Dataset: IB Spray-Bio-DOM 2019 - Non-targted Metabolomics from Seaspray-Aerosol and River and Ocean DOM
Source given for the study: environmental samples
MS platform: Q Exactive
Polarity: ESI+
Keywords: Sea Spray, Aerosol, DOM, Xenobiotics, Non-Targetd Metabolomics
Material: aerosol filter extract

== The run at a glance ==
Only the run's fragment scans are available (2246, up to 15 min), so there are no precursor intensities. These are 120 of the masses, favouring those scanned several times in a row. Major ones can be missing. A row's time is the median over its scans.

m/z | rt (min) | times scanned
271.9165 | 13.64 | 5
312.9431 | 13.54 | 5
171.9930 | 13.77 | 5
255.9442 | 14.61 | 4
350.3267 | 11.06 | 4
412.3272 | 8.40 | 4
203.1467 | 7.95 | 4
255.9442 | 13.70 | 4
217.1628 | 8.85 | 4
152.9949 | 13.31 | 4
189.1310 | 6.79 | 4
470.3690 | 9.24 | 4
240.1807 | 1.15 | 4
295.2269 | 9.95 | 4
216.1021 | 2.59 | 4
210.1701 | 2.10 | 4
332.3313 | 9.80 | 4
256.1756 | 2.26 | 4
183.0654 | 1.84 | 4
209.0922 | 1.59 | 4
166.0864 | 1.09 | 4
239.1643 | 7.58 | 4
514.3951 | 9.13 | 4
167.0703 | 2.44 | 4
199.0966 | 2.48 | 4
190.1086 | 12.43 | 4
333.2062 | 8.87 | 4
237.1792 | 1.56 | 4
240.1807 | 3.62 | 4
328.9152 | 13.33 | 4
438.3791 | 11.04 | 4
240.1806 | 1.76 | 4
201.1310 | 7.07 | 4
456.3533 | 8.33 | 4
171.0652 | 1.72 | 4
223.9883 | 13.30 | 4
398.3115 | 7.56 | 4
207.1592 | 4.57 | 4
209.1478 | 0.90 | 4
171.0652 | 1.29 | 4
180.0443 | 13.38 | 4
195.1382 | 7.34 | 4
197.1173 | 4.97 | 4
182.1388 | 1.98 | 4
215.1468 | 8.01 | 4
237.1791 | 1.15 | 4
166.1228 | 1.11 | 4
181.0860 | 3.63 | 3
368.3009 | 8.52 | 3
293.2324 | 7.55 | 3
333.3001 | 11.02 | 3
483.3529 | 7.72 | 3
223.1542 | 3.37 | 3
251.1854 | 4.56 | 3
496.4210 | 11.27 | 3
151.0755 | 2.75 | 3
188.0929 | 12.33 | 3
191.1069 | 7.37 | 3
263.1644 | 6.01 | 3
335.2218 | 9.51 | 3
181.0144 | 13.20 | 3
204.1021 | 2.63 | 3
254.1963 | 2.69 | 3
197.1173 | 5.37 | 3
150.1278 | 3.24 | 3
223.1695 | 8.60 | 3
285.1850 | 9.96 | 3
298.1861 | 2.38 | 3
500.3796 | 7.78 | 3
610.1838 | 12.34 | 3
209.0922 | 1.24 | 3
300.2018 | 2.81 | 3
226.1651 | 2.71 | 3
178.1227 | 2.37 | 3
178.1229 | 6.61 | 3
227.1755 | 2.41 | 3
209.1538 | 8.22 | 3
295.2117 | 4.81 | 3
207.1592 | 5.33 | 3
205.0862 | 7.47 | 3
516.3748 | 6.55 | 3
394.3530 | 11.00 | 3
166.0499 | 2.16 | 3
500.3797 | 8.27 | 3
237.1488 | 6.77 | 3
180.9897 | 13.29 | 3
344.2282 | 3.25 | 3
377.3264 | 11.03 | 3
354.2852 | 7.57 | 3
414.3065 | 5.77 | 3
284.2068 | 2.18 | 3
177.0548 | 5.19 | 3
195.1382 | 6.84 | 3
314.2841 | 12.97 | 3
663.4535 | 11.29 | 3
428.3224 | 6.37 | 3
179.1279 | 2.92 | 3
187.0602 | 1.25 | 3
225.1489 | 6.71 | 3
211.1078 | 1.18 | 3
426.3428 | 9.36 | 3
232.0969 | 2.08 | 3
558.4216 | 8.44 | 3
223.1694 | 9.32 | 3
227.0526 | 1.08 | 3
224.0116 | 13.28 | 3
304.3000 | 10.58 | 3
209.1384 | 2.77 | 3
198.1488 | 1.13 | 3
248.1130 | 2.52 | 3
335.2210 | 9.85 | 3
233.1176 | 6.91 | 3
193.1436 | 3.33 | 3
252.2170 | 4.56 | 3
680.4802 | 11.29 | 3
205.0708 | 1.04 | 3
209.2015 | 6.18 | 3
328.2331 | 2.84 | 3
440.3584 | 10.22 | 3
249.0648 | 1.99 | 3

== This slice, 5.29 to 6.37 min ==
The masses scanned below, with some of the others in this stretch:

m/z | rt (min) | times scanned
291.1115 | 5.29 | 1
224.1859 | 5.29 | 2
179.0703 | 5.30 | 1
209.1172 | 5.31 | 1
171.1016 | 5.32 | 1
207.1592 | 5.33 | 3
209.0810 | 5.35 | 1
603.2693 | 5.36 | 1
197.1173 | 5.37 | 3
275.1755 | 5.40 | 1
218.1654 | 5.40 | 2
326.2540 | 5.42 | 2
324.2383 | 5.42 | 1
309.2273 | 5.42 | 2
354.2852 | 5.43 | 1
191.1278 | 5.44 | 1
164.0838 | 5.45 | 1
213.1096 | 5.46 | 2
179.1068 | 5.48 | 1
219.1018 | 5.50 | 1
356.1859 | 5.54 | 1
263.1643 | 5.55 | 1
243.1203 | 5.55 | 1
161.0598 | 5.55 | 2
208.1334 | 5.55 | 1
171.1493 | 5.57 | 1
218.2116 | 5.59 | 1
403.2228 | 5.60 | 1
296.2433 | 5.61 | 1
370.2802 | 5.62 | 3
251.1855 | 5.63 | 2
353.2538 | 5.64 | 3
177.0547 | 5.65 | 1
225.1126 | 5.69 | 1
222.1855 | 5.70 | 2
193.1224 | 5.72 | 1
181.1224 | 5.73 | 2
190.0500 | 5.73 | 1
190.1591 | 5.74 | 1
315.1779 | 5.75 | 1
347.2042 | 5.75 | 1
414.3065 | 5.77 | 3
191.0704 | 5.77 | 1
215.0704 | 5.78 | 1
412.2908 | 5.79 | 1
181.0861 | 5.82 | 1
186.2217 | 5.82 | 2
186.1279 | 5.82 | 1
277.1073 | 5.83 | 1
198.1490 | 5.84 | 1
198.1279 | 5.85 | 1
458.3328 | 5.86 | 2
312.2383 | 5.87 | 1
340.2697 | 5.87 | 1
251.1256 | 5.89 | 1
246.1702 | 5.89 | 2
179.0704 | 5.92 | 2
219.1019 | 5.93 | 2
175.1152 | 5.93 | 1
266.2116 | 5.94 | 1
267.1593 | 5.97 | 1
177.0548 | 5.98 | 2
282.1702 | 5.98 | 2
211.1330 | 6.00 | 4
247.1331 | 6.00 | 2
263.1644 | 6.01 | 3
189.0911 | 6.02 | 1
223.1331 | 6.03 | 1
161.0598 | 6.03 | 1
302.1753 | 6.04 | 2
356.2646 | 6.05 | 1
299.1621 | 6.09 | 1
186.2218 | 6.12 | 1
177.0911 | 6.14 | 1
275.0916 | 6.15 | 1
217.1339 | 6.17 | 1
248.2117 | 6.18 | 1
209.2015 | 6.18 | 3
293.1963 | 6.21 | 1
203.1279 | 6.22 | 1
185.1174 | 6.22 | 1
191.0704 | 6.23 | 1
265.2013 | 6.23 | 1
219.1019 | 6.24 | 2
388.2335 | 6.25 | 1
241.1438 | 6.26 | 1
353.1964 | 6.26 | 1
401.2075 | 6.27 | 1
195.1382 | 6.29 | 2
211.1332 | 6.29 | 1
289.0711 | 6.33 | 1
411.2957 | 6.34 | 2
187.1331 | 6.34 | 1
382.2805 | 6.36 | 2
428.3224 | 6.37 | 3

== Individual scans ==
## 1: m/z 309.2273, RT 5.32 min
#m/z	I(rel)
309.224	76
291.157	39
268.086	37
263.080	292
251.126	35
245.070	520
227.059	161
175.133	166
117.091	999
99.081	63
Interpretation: Ion C15H33O6+, likely [M+H]+ of C15H32O6; structure open. Confidence 0.97. Class: Organooxygen compounds.
Ranked candidates for C15H32O6 [M+H]+:
OCCCOCCCOCCCOCCCOCCCO, p=0.09
PPG (5), CC(O)COC(C)COC(C)COC(C)COC(C)CO, p=0.06
something else, p=0.85
Assigned peaks:
99.081 C6H11O+
117.091 C6H13O2+
175.133 C9H19O3+
309.224 C15H33O6+ precursor

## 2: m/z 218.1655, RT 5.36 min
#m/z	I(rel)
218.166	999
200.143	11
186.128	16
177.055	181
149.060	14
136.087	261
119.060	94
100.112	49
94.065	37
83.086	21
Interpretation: Tentative composition C13H20N3+. Confidence 0.51.
Assigned peaks:
83.086 C6H11+
94.065 C6H8N+
100.112 C6H14N+
119.060 C7H7N2+ (C6H13N lost)
136.087 C7H10N3+ (C6H10 lost)
218.166 C13H20N3+ precursor

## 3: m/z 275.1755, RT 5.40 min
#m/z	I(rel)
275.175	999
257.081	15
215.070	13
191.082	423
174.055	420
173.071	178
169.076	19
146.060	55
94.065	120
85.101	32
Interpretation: Ion C16H23N2O2+, likely [M+H]+ of C16H22N2O2; structure open. Confidence 0.86. Class: Pyrrolidines.
Assigned peaks:
85.101 C6H13+
94.065 C6H8N+
146.060 C9H8NO+
173.071 C10H9N2O+
174.055 C10H8NO2+
191.082 C10H11N2O2+ (C6H12 lost)
275.175 C16H23N2O2+ precursor

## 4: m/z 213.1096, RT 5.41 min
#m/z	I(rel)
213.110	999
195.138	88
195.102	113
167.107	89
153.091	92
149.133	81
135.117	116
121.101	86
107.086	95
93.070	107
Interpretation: Ion C9H18NaO4+, likely [M+Na]+ of C9H18O4; structure open. This ion alone may not settle the call. Confidence 0.79.
Assigned peaks:
93.070 C7H9+
107.086 C8H11+
153.091 C9H13O2+
213.110 C9H18NaO4+ precursor

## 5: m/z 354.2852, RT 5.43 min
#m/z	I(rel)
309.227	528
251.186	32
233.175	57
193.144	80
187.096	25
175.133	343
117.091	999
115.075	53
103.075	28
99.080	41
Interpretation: Ion C17H40NO6+, likely [M+NH4]+ of C17H36O6; structure open. Confidence 0.97. Class: Organooxygen compounds.
Ranked candidates for C17H36O6 [M+NH4]+:
CCOCC(C)OCC(C)OCC(C)OCC(C)OCC(C)O, p=0.43
CCOC(C)COC(C)COC(C)COC(C)COC(C)CO, p=0.11
CCOCCCOCCCOCCCOCCCOCCCO (in silico), p=0.03
something else, p=0.43
Assigned peaks:
99.080 C6H11O+
115.075 C6H11O2+
117.091 C6H13O2+
175.133 C9H19O3+
193.144 C9H21O4+
309.227 C15H33O6+ (C2H7N lost)

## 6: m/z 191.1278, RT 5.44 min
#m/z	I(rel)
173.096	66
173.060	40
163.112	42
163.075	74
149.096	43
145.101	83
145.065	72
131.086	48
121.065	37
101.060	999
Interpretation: Elutes with scan 4, and the two masses fit one molecule, C9H18O4, as [M+Na]+ there and [M+H]+ here. That would make the ion C9H19O4+.
Ranked candidates for C9H18O4 [M+H]+:
1-(1-methoxypropan-2-yloxy)propan-2-yl acetate, COCC(C)OCC(C)OC(C)=O, p=0.11
something else, p=0.89
Assigned peaks:
101.060 C5H9O2+ (C4H10O2 lost)

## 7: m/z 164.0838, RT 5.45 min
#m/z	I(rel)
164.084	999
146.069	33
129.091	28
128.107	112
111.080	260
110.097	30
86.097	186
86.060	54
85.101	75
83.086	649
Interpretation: Tentative composition C7H15ClNO+. Confidence 0.59.
Ranked candidates for C7H14ClNO [M+H]+:
7-chloroheptanamide, NC(=O)CCCCCCCl, p=0.23
something else, p=0.77
Assigned peaks:
83.086 C6H11+ (CH4ClNO lost)
85.101 C6H13+ (CH2ClNO lost)
86.060 C4H8NO+ (C3H7Cl lost)
86.097 C5H12N+ (C2H3ClO lost)
110.097 C7H12N+
128.107 C7H14NO+ (HCl lost)
164.084 C7H15ClNO+ precursor

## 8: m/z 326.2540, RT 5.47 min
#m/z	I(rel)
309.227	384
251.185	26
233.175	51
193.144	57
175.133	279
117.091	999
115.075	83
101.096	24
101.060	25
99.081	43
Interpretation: Elutes with scan 1, and the two masses fit one molecule, C15H32O6, as [M+H]+ there and [M+NH4]+ here. [M+NH4]+ of C15H32O6; a weak lead is PPG (5), CC(O)COC(C)COC(C)COC(C)COC(C)CO or something close to it. Confidence 0.57. Class: Organooxygen compounds.
Ranked candidates for C15H32O6 [M+NH4]+:
PPG (5), CC(O)COC(C)COC(C)COC(C)COC(C)CO, p=0.33
OCCCOCCCOCCCOCCCOCCCO, p=0.22
CC(O)COCC(C)OCC(C)OCC(C)OCC(C)O (in silico), p=0.06
CC(O)COC(C)COCC(C)OCC(C)OCC(C)O, p=0.04
CC(O)COCC(C)OC(C)COCC(C)OC(C)CO, p=0.03
something else, p=0.32
Assigned peaks:
99.081 C6H11O+
115.075 C6H11O2+
117.091 C6H13O2+
175.133 C9H19O3+
193.144 C9H21O4+
233.175 C12H25O4+
309.227 C15H33O6+ (NH3 lost)

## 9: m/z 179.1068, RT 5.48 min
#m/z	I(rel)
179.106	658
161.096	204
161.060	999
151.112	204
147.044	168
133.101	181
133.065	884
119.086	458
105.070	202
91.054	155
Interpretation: The ion is C11H15O2+. Confidence 1.00.
Assigned peaks:
91.054 C7H7+ (C4H8O2 lost)
105.070 C8H9+ (C3H6O2 lost)
119.086 C9H11+ (C2H4O2 lost)
133.065 C9H9O+ (C2H6O lost)
133.101 C10H13+ (CH2O2 lost)
151.112 C10H15O+ (CO lost)
161.096 C11H13O+ (H2O lost)
179.106 C11H15O2+ precursor

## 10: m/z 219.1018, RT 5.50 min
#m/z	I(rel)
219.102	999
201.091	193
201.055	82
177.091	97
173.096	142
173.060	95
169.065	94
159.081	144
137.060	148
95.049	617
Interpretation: The ion is C13H15O3+. Confidence 1.00.
Assigned peaks:
95.049 C6H7O+
137.060 C8H9O2+ (C5H6O lost)
159.081 C11H11O+ (C2H4O2 lost)
169.065 C12H9O+
173.060 C11H9O2+ (C2H6O lost)
173.096 C12H13O+ (CH2O2 lost)
177.091 C11H13O2+ (C2H2O lost)
201.091 C13H13O2+ (H2O lost)
219.102 C13H15O3+ precursor

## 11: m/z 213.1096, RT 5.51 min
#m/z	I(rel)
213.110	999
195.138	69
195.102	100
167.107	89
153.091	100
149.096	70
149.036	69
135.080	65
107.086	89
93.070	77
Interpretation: Ion C9H18NaO4+, likely [M+Na]+ of C9H18O4; structure open. This ion alone may not settle the call. Confidence 0.82.
Assigned peaks:
93.070 C7H9+
107.086 C8H11+
135.080 C9H11O+
153.091 C9H13O2+
213.110 C9H18NaO4+ precursor

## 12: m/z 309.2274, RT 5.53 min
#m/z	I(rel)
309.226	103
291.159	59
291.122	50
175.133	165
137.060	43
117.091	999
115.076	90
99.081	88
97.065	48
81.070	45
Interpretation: Comes out with scan 8, and together they fit one molecule, C15H32O6, as [M+NH4]+ there and [M+H]+ here. So this ion is probably C15H33O6+.
Ranked candidates for C15H32O6 [M+H]+:
1-[2,2-bis(2-hydroxypropoxymethyl)butoxy]propan-2-ol, CCC(COCC(C)O)(COCC(C)O)COCC(C)O, p=0.07
3-[2,2-bis(3-hydroxypropoxymethyl)butoxy]propan-1-ol, CCC(COCCCO)(COCCCO)COCCCO, p=0.06
something else, p=0.87
Assigned peaks:
81.070 C6H9+
97.065 C6H9O+
99.081 C6H11O+
115.076 C6H11O2+
117.091 C6H13O2+
137.060 C8H9O2+
175.133 C9H19O3+
309.226 C15H33O6+ precursor

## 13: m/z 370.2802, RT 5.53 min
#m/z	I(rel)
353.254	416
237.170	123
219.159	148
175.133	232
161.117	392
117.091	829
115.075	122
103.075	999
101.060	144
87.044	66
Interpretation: Ion C17H40NO7+, likely [M+NH4]+ of C17H36O7; structure open. Confidence 0.98. Class: Organooxygen compounds.
Ranked candidates for C17H36O7 [M+NH4]+:
CC(O)COC(C)COC(C)COC(C)COC(C)COCCO (in silico), p=0.07
OCCCOCCCOCCCOCCCOCCOCCCO (in silico), p=0.03
something else, p=0.90
Assigned peaks:
87.044 C4H7O2+
101.060 C5H9O2+
103.075 C5H11O2+
115.075 C6H11O2+
117.091 C6H13O2+
161.117 C8H17O3+
175.133 C9H19O3+
237.170 C11H25O5+
353.254 C17H37O7+ (NH3 lost)

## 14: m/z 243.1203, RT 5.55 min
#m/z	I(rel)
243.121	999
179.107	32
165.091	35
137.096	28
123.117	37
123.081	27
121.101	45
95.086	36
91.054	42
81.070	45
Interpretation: Tentative composition C10H20NaO5+. This ion alone may not settle the call. Confidence 0.79.
Assigned peaks:
81.070 C6H9+
91.054 C7H7+
95.086 C7H11+
123.081 C8H11O+
123.117 C9H15+
137.096 C9H13O+
165.091 C10H13O2+
243.121 C10H20NaO5+ precursor

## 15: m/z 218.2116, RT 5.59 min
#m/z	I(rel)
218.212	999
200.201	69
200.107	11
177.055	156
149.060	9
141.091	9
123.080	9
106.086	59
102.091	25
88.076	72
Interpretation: Ion C12H28NO2+, likely [M+H]+ of C12H27NO2; structure open. Confidence 0.95.
Ranked candidates:
2-[2-hydroxyethyl(octyl)amino]ethanol, CCCCCCCCN(CCO)CCO as [M+H]+, p=0.34
Dodecanoic acid, CCCCCCCCCCCC(=O)O as [M+NH4]+, p=0.21
something else, p=0.45
Assigned peaks:
88.076 C4H10NO+
102.091 C5H12NO+
106.086 C4H12NO2+
200.201 C12H26NO+ (H2O lost)
218.212 C12H28NO2+ precursor

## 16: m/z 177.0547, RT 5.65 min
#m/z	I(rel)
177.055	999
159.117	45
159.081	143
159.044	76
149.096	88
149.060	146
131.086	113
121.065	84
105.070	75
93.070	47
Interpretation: The ion is C10H9O3+. This scan alone may not settle the call. Confidence 0.98.
Assigned peaks:
93.070 C7H9+ (C3O3 lost)
105.070 C8H9+ (C2O3 lost)
121.065 C8H9O+ (C2O2 lost)
149.060 C9H9O2+ (CO lost)
159.044 C10H7O2+ (H2O lost)
177.055 C10H9O3+ precursor

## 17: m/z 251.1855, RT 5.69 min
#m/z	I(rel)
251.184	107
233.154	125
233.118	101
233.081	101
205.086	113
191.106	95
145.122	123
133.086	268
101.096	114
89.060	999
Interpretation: [M+H]+ of C12H26O5; a weak lead is Tetraethyleneglycol monobutyl ether, CCCCOCCOCCOCCOCCO or something close to it. Confidence 0.56. Class: Organooxygen compounds.
Ranked candidates for C12H26O5 [M+H]+:
Tetraethyleneglycol monobutyl ether, CCCCOCCOCCOCCOCCO, p=0.40
something else, p=0.60
Assigned peaks:
89.060 C4H9O2+
101.096 C6H13O+
133.086 C6H13O3+
145.122 C8H17O2+
251.184 C12H27O5+ precursor

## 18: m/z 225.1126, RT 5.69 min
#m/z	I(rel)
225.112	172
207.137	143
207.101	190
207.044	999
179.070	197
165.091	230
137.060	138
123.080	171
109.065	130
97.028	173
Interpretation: Tentative composition C12H17O4+. Confidence 0.85.
Assigned peaks:
97.028 C5H5O2+
109.065 C7H9O+
123.080 C8H11O+
137.060 C8H9O2+ (C4H8O2 lost)
165.091 C10H13O2+ (C2H4O2 lost)
179.070 C10H11O3+ (C2H6O lost)
207.101 C12H15O3+ (H2O lost)
225.112 C12H17O4+ precursor

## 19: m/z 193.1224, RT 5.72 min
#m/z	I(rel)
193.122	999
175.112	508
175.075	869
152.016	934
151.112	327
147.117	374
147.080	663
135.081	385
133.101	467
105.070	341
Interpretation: The ion is C12H17O2+. Confidence 1.00.
Assigned peaks:
105.070 C8H9+ (C4H8O2 lost)
133.101 C10H13+ (C2H4O2 lost)
135.081 C9H11O+ (C3H6O lost)
147.080 C10H11O+ (C2H6O lost)
147.117 C11H15+ (CH2O2 lost)
151.112 C10H15O+ (C2H2O lost)
175.112 C12H15O+ (H2O lost)
193.122 C12H17O2+ precursor

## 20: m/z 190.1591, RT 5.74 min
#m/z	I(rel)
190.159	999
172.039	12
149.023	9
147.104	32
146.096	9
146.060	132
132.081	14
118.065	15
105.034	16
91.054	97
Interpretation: The ion is C13H20N+. May be an in-source fragment. Confidence 0.91.
Assigned peaks:
91.054 C7H7+ (C6H13N lost)
118.065 C8H8N+ (C5H12 lost)
132.081 C9H10N+ (C4H10 lost)
146.096 C10H12N+ (C3H8 lost)
147.104 C10H13N+•
190.159 C13H20N+ precursor

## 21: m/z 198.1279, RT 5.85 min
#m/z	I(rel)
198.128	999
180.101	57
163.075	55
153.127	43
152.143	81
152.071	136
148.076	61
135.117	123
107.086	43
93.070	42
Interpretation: Tentative composition C14H16N+. This spectrum alone may not be enough to confirm it.

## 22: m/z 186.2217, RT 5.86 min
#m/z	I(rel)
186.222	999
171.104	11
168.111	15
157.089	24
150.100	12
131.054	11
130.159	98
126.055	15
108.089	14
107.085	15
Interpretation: The ion is C12H28N+.

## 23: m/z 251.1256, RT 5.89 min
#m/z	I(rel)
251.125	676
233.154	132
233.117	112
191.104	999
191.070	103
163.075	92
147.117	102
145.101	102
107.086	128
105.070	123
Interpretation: Ion C12H20NaO4+, likely [M+Na]+ of C12H20O4; structure open. Confidence 0.87.
Assigned peaks:
105.070 C8H9+
107.086 C8H11+
145.101 C11H13+
147.117 C11H15+
163.075 C10H11O2+
191.104 C10H16NaO2+ (C2H4O2 lost)
251.125 C12H20NaO4+ precursor

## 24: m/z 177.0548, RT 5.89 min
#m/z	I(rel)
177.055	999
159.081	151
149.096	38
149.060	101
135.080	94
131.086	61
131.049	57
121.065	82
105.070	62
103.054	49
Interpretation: The ion is C10H9O3+. This scan alone may not settle the call. Confidence 0.98.
Assigned peaks:
103.054 C8H7+ (C2H2O3 lost)
105.070 C8H9+ (C2O3 lost)
121.065 C8H9O+ (C2O2 lost)
131.049 C9H7O+ (CH2O2 lost)
149.060 C9H9O2+ (CO lost)
177.055 C10H9O3+ precursor

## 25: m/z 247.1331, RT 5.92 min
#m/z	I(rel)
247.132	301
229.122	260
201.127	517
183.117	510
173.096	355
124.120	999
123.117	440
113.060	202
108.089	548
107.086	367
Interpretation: The ion is C15H19O3+. Confidence 0.99.
Assigned peaks:
107.086 C8H11+
113.060 C6H9O2+
123.117 C9H15+
173.096 C12H13O+ (C3H6O2 lost)
183.117 C14H15+ (CH2O2 + H2O lost)
201.127 C14H17O+ (CH2O2 lost)
229.122 C15H17O2+ (H2O lost)
247.132 C15H19O3+ precursor

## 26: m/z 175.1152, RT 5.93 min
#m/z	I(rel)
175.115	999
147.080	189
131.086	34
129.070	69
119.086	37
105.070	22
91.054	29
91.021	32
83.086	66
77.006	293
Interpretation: By mass alone: 83.086 C6H11+.

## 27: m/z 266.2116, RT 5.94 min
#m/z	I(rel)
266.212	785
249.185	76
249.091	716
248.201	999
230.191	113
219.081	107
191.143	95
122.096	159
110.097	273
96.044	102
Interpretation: Ion C16H28NO2+, likely [M+H]+ of C16H27NO2; structure open. Confidence 0.74.
Assigned peaks:
96.044 C5H6NO+
110.097 C7H12N+
122.096 C8H12N+
191.143 C13H19O+ (C3H9NO lost)
230.191 C16H24N+ (2 H2O lost)
248.201 C16H26NO+ (H2O lost)
249.185 C16H25O2+ (NH3 lost)
266.212 C16H28NO2+ precursor

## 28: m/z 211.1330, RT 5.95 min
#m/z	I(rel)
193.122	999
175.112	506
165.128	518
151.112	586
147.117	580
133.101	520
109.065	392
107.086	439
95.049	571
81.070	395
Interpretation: Losses from the precursor: H2O to 193.122, CH2O2 to 165.128, C2H4O2 to 151.112, CH2O2 + H2O to 147.117. By mass alone: 165.128 C11H17O+, 151.112 C10H15O+, 147.117 C11H15+, 133.101 C10H13+, 109.065 C7H9O+, 107.086 C8H11+, 95.049 C6H7O+, 81.070 C6H9+.

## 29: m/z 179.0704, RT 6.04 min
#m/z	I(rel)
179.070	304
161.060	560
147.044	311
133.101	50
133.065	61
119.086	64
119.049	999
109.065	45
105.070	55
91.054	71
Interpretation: [M+H]+ of C10H10O3; probably Coniferyl aldehyde, COc1cc(C=CC=O)ccc1O or a near isomer. Confidence 0.74. Class: Phenols.
Ranked candidates for C10H10O3 [M+H]+:
Coniferyl aldehyde, COc1cc(C=CC=O)ccc1O, p=0.23
3-(3-hydroxy-4-methoxyphenyl)prop-2-enal, COc1ccc(C=CC=O)cc1O, p=0.07
3-(2-hydroxy-3-methoxyphenyl)prop-2-enal, COc1cccc(C=CC=O)c1O, p=0.04
something else, p=0.66
Assigned peaks:
91.054 C7H7+ (C3H4O3 lost)
105.070 C8H9+ (C2H2O3 lost)
109.065 C7H9O+ (C3H2O2 lost)
119.049 C8H7O+ (C2H4O2 lost)
133.065 C9H9O+ (CH2O2 lost)
147.044 C9H7O2+ (CH4O lost)
161.060 C10H9O2+ (H2O lost)
179.070 C10H11O3+ precursor

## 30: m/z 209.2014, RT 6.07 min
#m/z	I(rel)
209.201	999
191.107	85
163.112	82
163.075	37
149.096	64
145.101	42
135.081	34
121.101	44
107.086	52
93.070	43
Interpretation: By mass alone: 107.086 C8H11+, 93.070 C7H9+.

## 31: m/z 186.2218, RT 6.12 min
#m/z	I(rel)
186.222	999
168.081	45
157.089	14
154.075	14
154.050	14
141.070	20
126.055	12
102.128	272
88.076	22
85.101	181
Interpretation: The ion is C12H28N+. This scan alone may not settle the call. Confidence 0.96.
Assigned peaks:
85.101 C6H13+
102.128 C6H16N+ (C6H12 lost)
186.222 C12H28N+ precursor

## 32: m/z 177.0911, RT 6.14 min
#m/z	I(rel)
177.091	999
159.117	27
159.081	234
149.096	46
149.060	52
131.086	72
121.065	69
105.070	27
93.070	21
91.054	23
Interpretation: The ion is C11H13O2+. This scan alone may not settle the call. Confidence 0.98.
Assigned peaks:
91.054 C7H7+ (C4H6O2 lost)
93.070 C7H9+ (C4H4O2 lost)
105.070 C8H9+ (C3H4O2 lost)
121.065 C8H9O+ (C3H4O lost)
131.086 C10H11+ (CH2O2 lost)
149.060 C9H9O2+ (C2H4 lost)
149.096 C10H13O+ (CO lost)
159.081 C11H11O+ (H2O lost)
177.091 C11H13O2+ precursor

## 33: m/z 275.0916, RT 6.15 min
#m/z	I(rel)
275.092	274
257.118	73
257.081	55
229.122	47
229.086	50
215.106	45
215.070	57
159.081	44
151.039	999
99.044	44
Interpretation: Tentative composition C15H15O5+. This ion alone may not settle the call. Confidence 0.88.
Assigned peaks:
99.044 C5H7O2+
151.039 C8H7O3+
159.081 C11H11O+
215.070 C13H11O3+ (C2H4O2 lost)
229.086 C14H13O3+ (CH2O2 lost)
257.081 C15H13O4+ (H2O lost)
275.092 C15H15O5+ precursor

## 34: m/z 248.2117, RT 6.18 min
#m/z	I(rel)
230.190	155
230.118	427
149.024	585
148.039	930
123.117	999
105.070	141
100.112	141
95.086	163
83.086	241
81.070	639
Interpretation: By mass alone: 123.117 C9H15+, 105.070 C8H9+, 100.112 C6H14N+, 95.086 C7H11+, 83.086 C6H11+, 81.070 C6H9+.

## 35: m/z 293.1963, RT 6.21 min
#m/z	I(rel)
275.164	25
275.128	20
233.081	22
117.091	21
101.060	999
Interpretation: Ion C14H29O6+, likely [M+H]+ of C14H28O6; structure open. Confidence 0.94.
Ranked candidates for C14H28O6 [M+H]+:
CCC(=O)OCCOCCOCCOCCOC(C)C (in silico), p=0.05
CC(=O)OCC(C)OCC(C)OCC(C)OCC(C)O (in silico), p=0.04
CC(=O)OC(C)COC(C)COC(C)COC(C)CO (in silico), p=0.03
something else, p=0.88
Assigned peaks:
101.060 C5H9O2+

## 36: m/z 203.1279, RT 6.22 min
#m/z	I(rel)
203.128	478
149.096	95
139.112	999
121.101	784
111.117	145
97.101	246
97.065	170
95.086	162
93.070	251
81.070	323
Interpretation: [M+H]+ of C10H18O4. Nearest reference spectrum Sebacic acid, O=C(O)CCCCCCCCC(=O)O; the fit is partial, so an isomer is as likely. Shorthand FA 10:1;O2. Belongs to Lipids and lipid-like molecules > Fatty Acyls.
Assigned peaks:
81.070 C6H9+
93.070 C7H9+
95.086 C7H11+
97.065 C6H9O+
97.101 C7H13+
111.117 C8H15+ (C2H4O4 lost)
139.112 C9H15O+ (CH2O2 + H2O lost)
149.096 C10H13O+ (3 H2O lost)
203.128 C10H19O4+ precursor

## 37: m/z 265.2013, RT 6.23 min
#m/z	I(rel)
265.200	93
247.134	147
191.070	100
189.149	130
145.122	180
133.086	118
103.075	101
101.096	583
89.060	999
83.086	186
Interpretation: Ion C13H29O5+, likely [M+H]+ of C13H28O5; structure open. Confidence 0.98. Class: Organooxygen compounds.
Assigned peaks:
83.086 C6H11+
89.060 C4H9O2+
101.096 C6H13O+
103.075 C5H11O2+
133.086 C6H13O3+
145.122 C8H17O2+
189.149 C10H21O3+ (C3H8O2 lost)
265.200 C13H29O5+ precursor

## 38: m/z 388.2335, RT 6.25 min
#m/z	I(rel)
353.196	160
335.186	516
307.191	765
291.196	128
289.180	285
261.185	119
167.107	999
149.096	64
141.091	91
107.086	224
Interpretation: Ion C19H34NO7+, likely [M+NH4]+ of C19H30O7; structure open. Confidence 0.75.
Assigned peaks:
107.086 C8H11+
141.091 C8H13O2+
149.096 C10H13O+
167.107 C10H15O2+
261.185 C17H25O2+
289.180 C18H25O3+
291.196 C18H27O3+
307.191 C18H27O4+
335.186 C19H27O5+ (2 H2O + NH3 lost)
353.196 C19H29O6+ (H2O + NH3 lost)

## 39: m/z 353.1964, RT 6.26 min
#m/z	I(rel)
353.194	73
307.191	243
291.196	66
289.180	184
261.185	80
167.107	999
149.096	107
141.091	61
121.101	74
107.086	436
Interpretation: Appears at about the same time as scan 38, and the two masses fit one molecule, C19H30O7, as [M+NH4]+ there and [M+H-H2O]+ here. That would make the ion C19H29O6+.
Assigned peaks:
107.086 C8H11+
141.091 C8H13O2+
149.096 C10H13O+
167.107 C10H15O2+
261.185 C17H25O2+ (C2H4O4 lost)
289.180 C18H25O3+ (CH2O2 + H2O lost)
291.196 C18H27O3+ (CH2O3 lost)
307.191 C18H27O4+ (CH2O2 lost)
353.194 C19H29O6+ precursor

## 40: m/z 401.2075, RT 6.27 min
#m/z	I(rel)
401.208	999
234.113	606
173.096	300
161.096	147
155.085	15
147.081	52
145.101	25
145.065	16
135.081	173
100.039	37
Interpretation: Ion C22H29N2O5+, likely [M+H]+ of C22H28N2O5; structure open. Confidence 0.88.
Ranked candidates for C22H28N2O5 [M+H]+:
CC(Cc1ccc(OCC2CNC(=O)O2)cc1)NCC(O)COc1ccccc1 (in silico), p=0.20
something else, p=0.80
Assigned peaks:
100.039 C4H6NO2+
135.081 C9H11O+
145.101 C11H13+
147.081 C10H11O+
161.096 C11H13O+
173.096 C12H13O+
234.113 C13H16NO3+
401.208 C22H29N2O5+ precursor

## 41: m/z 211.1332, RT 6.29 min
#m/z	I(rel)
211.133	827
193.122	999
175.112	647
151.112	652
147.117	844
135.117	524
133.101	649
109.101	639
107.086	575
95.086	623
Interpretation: [M+H]+ of C12H18O3; a weak lead is Jasmonic acid, CCC=CCC1C(=O)CCC1CC(=O)O or something close to it. Confidence 0.63.
Ranked candidates for C12H18O3 [M+H]+:
Jasmonic acid, CCC=CCC1C(=O)CCC1CC(=O)O, p=0.39
something else, p=0.61
Assigned peaks:
95.086 C7H11+
107.086 C8H11+
109.101 C8H13+
133.101 C10H13+ (C2H6O3 lost)
135.117 C10H15+ (C2H4O3 lost)
147.117 C11H15+ (CH2O2 + H2O lost)
151.112 C10H15O+ (C2H4O2 lost)
175.112 C12H15O+ (2 H2O lost)
193.122 C12H17O2+ (H2O lost)
211.133 C12H19O3+ precursor

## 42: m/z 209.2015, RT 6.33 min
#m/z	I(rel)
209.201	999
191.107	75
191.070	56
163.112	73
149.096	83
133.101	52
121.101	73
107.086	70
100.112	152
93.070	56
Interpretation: By mass alone: 107.086 C8H11+, 100.112 C6H14N+, 93.070 C7H9+.

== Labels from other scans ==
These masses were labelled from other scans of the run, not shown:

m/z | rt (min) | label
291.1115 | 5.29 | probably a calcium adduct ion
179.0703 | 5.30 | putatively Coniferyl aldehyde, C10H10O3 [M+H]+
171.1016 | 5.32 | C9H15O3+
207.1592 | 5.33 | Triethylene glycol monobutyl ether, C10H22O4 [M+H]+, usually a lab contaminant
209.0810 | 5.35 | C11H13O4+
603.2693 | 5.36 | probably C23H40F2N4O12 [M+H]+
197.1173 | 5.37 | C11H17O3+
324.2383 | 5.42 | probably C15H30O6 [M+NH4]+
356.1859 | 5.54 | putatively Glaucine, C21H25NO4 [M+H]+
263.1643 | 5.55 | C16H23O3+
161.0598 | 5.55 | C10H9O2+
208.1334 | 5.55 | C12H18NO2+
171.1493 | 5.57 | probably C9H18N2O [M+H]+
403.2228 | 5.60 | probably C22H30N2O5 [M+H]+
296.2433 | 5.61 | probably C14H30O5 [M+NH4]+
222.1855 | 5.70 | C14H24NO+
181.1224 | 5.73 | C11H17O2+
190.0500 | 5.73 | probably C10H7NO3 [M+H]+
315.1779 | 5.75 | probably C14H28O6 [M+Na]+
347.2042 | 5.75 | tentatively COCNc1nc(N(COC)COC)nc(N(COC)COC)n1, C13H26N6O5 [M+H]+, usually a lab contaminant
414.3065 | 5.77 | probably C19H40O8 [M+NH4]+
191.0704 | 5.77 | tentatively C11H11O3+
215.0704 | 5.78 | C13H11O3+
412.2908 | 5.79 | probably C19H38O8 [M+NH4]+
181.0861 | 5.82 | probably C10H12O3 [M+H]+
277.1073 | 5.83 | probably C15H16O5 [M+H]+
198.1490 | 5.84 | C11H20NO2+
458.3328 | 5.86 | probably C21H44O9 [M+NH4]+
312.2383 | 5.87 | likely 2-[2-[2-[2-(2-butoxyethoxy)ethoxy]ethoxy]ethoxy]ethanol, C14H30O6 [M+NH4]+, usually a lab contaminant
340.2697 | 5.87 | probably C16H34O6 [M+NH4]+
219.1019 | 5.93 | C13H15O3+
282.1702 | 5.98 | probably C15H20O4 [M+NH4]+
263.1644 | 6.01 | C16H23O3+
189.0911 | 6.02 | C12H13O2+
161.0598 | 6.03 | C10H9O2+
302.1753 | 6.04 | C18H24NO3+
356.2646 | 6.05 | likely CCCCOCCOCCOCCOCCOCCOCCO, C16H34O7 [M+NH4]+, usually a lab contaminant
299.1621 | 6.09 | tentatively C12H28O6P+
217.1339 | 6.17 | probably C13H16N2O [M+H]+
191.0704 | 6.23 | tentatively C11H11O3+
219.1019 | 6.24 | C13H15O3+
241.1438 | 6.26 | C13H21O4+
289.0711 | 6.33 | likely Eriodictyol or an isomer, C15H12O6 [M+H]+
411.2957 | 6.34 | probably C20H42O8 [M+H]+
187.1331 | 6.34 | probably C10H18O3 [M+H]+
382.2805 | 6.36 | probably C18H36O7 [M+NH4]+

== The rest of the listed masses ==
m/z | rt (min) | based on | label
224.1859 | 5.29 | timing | probably [M+NH4]+ of the molecule that gives 207.1592 (Triethylene glycol monobutyl ether), usually a lab contaminant
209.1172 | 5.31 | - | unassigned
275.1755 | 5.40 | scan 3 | probably C16H22N2O2 [M+H]+
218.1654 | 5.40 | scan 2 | tentatively C13H20N3+
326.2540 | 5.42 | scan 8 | tentatively PPG (5) or an isomer, C15H32O6 [M+NH4]+, usually a lab contaminant
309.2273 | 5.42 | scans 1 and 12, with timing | probably [M+H]+ of the molecule that gives 326.2540 (tentatively PPG (5) or an isomer), usually a lab contaminant
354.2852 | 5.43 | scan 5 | probably C17H36O6 [M+NH4]+
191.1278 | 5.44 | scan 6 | probably C9H18O4 [M+H]+
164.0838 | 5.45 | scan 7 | tentatively C7H15ClNO+
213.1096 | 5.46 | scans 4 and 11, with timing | probably [M+Na]+ of the molecule that gives 191.1278 (C9H18O4)
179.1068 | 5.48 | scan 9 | C11H15O2+
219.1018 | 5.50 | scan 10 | C13H15O3+
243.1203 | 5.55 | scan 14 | tentatively C10H20NaO5+
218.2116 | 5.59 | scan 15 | probably C12H27NO2 [M+H]+
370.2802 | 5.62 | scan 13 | probably C17H36O7 [M+NH4]+
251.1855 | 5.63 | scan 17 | tentatively Tetraethyleneglycol monobutyl ether or an isomer, C12H26O5 [M+H]+, usually a lab contaminant
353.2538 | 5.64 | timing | probably [M+H]+ of the molecule that gives 370.2802 (C17H36O7)
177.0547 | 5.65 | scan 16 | probably C10H9O3+
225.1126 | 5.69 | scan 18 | tentatively C12H17O4+
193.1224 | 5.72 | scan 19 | C12H17O2+
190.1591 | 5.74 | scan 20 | probably C13H20N+
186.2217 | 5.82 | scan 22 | probably C12H28N+
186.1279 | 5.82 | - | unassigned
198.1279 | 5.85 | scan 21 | tentatively C14H16N+
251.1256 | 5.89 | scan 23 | probably C12H20O4 [M+Na]+
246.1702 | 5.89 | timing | probably [M+NH4]+ of the molecule that gives 251.1256 (C12H20O4)
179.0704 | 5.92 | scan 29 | likely Coniferyl aldehyde or an isomer, C10H10O3 [M+H]+
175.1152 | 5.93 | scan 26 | unassigned
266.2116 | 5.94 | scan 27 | probably C16H27NO2 [M+H]+
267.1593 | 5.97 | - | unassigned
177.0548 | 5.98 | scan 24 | probably C10H9O3+
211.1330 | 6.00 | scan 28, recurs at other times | unassigned (perhaps background, or a peak's tail)
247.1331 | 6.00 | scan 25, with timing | probably [M+H-H2O]+ of the molecule that gives 282.1702 (C15H20O4)
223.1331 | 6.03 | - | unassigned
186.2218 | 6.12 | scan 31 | probably C12H28N+
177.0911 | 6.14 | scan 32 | probably C11H13O2+
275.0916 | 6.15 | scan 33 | tentatively C15H15O5+
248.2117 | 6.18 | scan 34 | unassigned
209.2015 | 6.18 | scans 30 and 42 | unassigned
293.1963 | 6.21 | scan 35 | probably C14H28O6 [M+H]+
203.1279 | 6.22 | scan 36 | tentatively Sebacic acid or an isomer, C10H18O4 [M+H]+
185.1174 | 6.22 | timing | probably [M+H-H2O]+ of the molecule that gives 203.1279 (tentatively Sebacic acid or an isomer)
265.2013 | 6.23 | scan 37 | probably C13H28O5 [M+H]+
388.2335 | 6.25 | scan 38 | probably C19H30O7 [M+NH4]+
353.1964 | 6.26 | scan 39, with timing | probably [M+H-H2O]+ of the molecule that gives 388.2335 (C19H30O7)
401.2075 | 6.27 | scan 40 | probably C22H28N2O5 [M+H]+
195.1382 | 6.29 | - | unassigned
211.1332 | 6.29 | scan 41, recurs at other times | tentatively Jasmonic acid or an isomer, C12H18O3 [M+H]+ (perhaps background, or a peak's tail)
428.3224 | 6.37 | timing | probably [M+NH4]+ of the molecule that gives 411.2957 (C20H42O8)

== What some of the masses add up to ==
- At 5.33 min, 2 masses probably come from one molecule, Triethylene glycol monobutyl ether (C10H22O4), usually a lab contaminant: 207.1592 [M+H]+ and 224.1859 [M+NH4]+.
- At 5.42 min, 2 masses probably come from one molecule, tentatively PPG (5) or an isomer (C15H32O6), usually a lab contaminant: 326.2540 [M+NH4]+ and 309.2273 [M+H]+.
- At 5.44 min, 2 masses probably come from one molecule, C9H18O4: 191.1278 [M+H]+ and 213.1096 [M+Na]+.
- At 5.62 min, 2 masses probably come from one molecule, C17H36O7: 370.2802 [M+NH4]+ and 353.2538 [M+H]+.
- At 5.89 min, 2 masses probably come from one molecule, C12H20O4: 251.1256 [M+Na]+ and 246.1702 [M+NH4]+.
- At 5.98 min, 2 masses probably come from one molecule, C15H20O4: 282.1702 [M+NH4]+ and 247.1331 [M+H-H2O]+.
- At 6.22 min, 2 masses probably come from one molecule, tentatively Sebacic acid or an isomer (C10H18O4): 203.1279 [M+H]+ and 185.1174 [M+H-H2O]+.
- At 6.25 min, 2 masses probably come from one molecule, C19H30O7: 388.2335 [M+NH4]+ and 353.1964 [M+H-H2O]+.
- At 6.34 min, 2 masses probably come from one molecule, C20H42O8: 411.2957 [M+H]+ and 428.3224 [M+NH4]+.